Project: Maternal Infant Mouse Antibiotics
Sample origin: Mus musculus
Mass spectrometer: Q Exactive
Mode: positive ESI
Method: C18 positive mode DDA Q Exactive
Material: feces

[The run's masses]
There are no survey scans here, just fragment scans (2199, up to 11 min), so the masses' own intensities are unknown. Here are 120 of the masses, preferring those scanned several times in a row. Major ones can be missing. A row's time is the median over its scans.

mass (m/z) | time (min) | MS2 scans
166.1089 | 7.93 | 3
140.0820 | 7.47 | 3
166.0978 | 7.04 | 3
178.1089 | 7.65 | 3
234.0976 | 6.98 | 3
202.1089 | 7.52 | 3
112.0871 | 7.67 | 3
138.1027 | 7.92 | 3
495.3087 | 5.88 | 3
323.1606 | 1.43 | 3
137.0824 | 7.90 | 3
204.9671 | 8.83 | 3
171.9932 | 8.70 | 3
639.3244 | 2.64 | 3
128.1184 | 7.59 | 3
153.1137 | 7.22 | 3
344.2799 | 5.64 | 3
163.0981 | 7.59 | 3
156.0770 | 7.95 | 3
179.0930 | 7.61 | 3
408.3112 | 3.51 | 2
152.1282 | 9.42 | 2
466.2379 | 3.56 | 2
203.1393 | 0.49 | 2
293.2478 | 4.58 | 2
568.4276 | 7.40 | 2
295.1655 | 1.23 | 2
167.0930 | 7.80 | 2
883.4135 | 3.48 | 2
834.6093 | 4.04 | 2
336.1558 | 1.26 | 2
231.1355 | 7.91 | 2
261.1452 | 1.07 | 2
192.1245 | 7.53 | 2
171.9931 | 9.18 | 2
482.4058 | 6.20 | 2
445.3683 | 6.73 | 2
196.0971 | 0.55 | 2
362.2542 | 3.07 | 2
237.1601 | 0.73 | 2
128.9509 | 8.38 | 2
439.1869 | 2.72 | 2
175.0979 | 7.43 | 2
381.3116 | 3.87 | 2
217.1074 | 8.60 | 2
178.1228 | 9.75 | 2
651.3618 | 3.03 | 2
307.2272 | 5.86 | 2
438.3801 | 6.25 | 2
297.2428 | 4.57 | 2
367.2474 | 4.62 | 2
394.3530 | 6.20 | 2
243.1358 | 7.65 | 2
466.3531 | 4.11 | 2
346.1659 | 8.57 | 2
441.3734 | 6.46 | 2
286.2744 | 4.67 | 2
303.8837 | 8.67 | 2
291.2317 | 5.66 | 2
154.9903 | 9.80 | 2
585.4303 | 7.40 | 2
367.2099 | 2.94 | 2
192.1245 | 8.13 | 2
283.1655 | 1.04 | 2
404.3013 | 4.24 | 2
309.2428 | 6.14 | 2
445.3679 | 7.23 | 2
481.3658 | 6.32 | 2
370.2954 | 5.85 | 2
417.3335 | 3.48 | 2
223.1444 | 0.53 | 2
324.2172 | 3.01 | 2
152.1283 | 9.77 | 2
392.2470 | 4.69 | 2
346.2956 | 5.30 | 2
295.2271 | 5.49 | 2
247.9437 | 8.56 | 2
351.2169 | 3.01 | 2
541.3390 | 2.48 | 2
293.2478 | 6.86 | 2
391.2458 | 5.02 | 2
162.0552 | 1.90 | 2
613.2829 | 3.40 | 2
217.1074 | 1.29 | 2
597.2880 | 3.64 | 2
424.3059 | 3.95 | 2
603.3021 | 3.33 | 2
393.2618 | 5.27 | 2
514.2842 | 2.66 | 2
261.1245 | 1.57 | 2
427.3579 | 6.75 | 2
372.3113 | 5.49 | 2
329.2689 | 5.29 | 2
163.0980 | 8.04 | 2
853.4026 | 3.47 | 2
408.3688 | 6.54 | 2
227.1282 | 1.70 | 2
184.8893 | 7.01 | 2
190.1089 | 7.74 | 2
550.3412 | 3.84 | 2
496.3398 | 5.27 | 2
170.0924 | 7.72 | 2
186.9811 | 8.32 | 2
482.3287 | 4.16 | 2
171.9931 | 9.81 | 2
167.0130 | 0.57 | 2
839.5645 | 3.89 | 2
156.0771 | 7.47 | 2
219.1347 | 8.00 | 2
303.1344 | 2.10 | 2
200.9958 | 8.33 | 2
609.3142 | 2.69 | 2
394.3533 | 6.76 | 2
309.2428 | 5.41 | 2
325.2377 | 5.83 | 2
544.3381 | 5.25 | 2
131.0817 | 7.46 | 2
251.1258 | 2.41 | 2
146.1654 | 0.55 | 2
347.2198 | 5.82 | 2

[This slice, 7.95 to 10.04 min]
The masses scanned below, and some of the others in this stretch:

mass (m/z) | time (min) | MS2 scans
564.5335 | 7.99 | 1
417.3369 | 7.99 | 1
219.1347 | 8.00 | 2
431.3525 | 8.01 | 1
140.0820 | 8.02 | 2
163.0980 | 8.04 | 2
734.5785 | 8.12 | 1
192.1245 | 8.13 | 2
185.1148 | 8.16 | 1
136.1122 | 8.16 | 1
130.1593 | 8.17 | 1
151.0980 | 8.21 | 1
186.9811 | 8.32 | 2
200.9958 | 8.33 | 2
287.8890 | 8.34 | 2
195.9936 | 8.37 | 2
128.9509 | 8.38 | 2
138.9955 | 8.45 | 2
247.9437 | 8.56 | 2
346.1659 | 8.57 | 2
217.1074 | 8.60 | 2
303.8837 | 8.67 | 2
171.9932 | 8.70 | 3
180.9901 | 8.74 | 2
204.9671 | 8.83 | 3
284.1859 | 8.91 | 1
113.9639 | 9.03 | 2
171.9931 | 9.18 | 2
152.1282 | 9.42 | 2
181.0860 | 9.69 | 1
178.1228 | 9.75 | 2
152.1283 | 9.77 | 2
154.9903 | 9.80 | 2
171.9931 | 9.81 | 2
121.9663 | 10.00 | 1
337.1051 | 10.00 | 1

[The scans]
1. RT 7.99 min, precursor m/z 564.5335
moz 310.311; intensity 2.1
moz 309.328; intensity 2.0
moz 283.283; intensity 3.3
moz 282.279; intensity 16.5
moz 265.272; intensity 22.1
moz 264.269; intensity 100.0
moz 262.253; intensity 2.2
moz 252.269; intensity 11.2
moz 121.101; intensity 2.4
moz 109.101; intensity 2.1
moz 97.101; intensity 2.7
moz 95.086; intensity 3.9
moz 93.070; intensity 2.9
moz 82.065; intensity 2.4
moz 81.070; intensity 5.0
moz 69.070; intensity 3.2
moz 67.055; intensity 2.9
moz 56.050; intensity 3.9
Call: The fragments point to ceramide: Cer 18:1;O2/18:1, C36H69NO3, [M+H]+.
Assigned peaks: 282.279 C18H36NO+ | 264.269 C18H34N+ | 252.269 C17H34N+ | 81.070 C6H9+

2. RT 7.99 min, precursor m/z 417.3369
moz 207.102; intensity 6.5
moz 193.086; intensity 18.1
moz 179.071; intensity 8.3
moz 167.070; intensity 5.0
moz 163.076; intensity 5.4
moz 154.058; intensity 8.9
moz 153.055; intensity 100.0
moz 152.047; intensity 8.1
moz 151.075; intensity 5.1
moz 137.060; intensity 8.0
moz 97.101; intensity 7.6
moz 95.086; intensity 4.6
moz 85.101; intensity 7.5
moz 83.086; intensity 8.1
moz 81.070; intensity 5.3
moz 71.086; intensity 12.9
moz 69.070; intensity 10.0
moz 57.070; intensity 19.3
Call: Composition C27H45O3+; not identified further.
Assigned peaks: 207.102 C12H15O3+ | 193.086 C11H13O3+ | 179.071 C10H11O3+ | 167.070 C9H11O3+ | 163.076 C10H11O2+ | 153.055 C8H9O3+ | 151.075 C9H11O2+ | 137.060 C8H9O2+ | 97.101 C7H13+ | 95.086 C7H11+ | 85.101 C6H13+ | 83.086 C6H11+ | 81.070 C6H9+ | 71.086 C5H11+ | 69.070 C5H9+ | 57.070 C4H9+

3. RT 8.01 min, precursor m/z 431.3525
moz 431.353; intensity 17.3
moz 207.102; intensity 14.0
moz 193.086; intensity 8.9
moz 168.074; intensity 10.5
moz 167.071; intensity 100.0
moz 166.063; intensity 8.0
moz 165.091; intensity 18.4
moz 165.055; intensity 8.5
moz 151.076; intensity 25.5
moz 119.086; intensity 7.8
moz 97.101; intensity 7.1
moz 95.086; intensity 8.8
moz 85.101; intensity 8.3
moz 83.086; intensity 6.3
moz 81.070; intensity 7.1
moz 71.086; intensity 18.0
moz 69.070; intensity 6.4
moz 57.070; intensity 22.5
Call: Composition C28H47O3+; not identified further.
Assigned peaks: 431.353 precursor | 207.102 C12H15O3+ | 193.086 C11H13O3+ | 167.071 C9H11O3+ | 165.091 C10H13O2+ | 165.055 C9H9O3+ | 151.076 C9H11O2+ | 119.086 C9H11+ | 97.101 C7H13+ | 95.086 C7H11+ | 85.101 C6H13+ | 83.086 C6H11+ | 81.070 C6H9+ | 71.086 C5H11+ | 69.070 C5H9+ | 57.070 C4H9+

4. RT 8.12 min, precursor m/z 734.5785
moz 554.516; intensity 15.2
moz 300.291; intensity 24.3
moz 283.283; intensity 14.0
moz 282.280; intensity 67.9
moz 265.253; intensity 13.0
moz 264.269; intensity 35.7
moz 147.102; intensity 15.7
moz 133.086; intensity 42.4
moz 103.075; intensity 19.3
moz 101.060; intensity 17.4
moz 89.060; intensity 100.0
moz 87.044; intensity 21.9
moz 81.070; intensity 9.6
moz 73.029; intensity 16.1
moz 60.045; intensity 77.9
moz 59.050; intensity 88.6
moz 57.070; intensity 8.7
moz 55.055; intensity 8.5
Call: Likely the lipid HexCer 34:0;O4 (C40H79NO10, [M+H]+).
Assigned peaks: 554.516 C34H68NO4+ | 300.291 C18H38NO2+ | 282.280 C18H36NO+ | 265.253 C18H33O+ | 264.269 C18H34N+ | 147.102 C7H15O3+ | 103.075 C5H11O2+ | 101.060 C5H9O2+ | 87.044 C4H7O2+ | 81.070 C6H9+ | 73.029 C3H5O2+ | 60.045 C2H6NO+ | 59.050 C3H7O+ | 57.070 C4H9+ | 55.055 C4H7+

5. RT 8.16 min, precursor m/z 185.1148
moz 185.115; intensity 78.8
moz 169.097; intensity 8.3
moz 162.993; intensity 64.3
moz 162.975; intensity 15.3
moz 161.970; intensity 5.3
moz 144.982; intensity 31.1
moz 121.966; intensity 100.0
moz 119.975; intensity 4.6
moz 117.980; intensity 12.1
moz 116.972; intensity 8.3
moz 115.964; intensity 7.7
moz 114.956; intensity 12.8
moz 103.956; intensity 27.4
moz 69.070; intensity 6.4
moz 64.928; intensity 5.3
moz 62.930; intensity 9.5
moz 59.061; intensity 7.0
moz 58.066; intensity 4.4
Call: Reads as inorganic or metal-containing ion. A better scan would help confirm this.

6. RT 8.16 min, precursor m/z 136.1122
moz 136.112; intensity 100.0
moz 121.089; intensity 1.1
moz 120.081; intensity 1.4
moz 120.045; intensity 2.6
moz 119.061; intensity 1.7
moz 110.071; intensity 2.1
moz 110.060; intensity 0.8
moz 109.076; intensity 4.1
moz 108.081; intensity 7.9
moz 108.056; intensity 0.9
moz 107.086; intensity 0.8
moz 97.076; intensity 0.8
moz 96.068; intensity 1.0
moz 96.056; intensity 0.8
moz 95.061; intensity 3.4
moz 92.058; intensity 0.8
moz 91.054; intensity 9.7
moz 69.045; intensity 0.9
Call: Composition C9H14N+; not identified further.
Assigned peaks: 136.112 precursor | 120.081 C8H10N+ (loss of CH4) | 108.081 C7H10N+ (loss of C2H4) | 107.086 C8H11+ (loss of CH3N) | 91.054 C7H7+ (loss of C2H7N)

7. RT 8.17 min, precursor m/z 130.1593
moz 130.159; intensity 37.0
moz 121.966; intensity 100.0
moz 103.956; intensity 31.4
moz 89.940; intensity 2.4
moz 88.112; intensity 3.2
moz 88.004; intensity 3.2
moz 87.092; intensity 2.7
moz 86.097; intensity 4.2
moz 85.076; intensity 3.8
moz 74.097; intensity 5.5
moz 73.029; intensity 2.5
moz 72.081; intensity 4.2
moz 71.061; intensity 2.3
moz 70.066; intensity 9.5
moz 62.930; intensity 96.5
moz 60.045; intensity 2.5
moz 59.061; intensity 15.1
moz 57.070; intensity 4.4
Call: Ion formula probably C8H20N+. Some main peaks are unassigned, so the spectrum may be mixed.

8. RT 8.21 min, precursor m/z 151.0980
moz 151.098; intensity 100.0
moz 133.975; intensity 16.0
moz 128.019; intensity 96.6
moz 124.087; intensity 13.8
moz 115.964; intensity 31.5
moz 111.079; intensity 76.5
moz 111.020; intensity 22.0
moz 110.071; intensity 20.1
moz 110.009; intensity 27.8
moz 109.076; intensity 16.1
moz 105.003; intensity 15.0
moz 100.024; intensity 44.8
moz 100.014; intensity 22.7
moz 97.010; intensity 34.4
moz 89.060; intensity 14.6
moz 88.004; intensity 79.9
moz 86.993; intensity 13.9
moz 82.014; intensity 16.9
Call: Composition C7H11N4+; not identified further. A better scan would help confirm this. Some main peaks are unassigned, so the spectrum may be mixed.

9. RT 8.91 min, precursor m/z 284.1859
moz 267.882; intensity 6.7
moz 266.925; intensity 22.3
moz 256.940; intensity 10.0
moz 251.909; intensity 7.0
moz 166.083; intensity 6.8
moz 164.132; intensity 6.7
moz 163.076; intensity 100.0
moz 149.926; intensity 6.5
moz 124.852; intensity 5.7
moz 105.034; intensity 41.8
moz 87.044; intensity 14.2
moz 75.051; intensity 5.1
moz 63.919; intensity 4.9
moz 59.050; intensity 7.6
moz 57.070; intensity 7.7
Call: Ion formula probably C15H26NO4+. Some main peaks are unassigned, so the spectrum may be mixed.

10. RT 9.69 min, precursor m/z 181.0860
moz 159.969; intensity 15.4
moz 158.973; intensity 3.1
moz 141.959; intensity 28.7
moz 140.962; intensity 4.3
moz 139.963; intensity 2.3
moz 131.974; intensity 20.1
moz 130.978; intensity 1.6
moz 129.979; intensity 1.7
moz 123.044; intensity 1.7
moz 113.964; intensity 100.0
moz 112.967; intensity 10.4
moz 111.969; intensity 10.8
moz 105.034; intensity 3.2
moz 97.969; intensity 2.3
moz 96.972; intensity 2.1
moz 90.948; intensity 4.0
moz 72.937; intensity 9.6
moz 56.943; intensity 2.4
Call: Ion formula probably C10H13O3+. Some main peaks are unassigned, so the spectrum may be mixed.

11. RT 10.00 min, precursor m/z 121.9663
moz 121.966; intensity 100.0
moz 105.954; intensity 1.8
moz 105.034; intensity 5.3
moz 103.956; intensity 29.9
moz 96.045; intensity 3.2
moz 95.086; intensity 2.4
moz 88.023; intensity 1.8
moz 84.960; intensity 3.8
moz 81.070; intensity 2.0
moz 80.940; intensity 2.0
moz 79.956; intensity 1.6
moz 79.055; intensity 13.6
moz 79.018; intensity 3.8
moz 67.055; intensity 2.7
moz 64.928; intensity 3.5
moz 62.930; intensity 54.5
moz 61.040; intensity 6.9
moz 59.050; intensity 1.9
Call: Neutral losses: H2O to 103.956. Formula: undetermined. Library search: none.

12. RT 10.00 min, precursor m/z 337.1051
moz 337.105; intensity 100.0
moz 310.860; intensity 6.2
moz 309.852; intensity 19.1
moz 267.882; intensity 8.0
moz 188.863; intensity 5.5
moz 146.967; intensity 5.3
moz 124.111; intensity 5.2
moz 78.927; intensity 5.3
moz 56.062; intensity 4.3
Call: Composition C18H18NaO5+; not identified further. This ion alone may not settle the call.

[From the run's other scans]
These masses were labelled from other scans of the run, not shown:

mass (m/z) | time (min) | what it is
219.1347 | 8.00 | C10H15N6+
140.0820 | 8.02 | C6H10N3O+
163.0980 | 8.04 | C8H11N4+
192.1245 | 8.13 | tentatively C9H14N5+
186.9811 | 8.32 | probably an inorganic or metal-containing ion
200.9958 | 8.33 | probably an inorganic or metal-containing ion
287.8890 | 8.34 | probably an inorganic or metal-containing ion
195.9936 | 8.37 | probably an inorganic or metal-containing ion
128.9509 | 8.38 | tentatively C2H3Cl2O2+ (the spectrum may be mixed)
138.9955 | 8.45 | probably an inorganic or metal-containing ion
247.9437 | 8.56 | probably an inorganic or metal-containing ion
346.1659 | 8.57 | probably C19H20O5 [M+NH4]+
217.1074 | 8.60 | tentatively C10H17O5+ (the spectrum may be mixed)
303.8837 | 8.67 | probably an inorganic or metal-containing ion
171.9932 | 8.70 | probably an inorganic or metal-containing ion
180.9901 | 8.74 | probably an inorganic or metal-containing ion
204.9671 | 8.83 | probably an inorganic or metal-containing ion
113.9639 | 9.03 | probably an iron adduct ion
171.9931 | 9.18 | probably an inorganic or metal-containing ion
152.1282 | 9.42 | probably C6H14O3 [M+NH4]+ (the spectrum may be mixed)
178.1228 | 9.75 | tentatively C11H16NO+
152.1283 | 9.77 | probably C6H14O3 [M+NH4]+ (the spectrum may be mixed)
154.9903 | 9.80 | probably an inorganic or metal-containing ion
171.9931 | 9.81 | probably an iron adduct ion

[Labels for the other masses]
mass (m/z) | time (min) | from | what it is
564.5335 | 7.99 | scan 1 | Cer 18:1;O2/18:1, C36H69NO3 [M+H]+
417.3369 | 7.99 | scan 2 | C27H45O3+
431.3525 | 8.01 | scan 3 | C28H47O3+
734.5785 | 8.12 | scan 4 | likely HexCer 34:0;O4, C40H79NO10 [M+H]+
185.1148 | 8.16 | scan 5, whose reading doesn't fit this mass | unlabelled
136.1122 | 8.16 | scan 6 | C9H14N+
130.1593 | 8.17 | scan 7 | tentatively C8H20N+ (the spectrum may be mixed)
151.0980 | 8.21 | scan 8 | probably C7H11N4+ (the spectrum may be mixed)
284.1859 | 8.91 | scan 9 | tentatively C15H26NO4+ (the spectrum may be mixed)
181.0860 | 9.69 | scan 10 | tentatively C10H13O3+ (the spectrum may be mixed)
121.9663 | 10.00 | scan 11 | unlabelled
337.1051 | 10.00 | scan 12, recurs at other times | probably C18H18NaO5+ (perhaps background, or a peak's tail)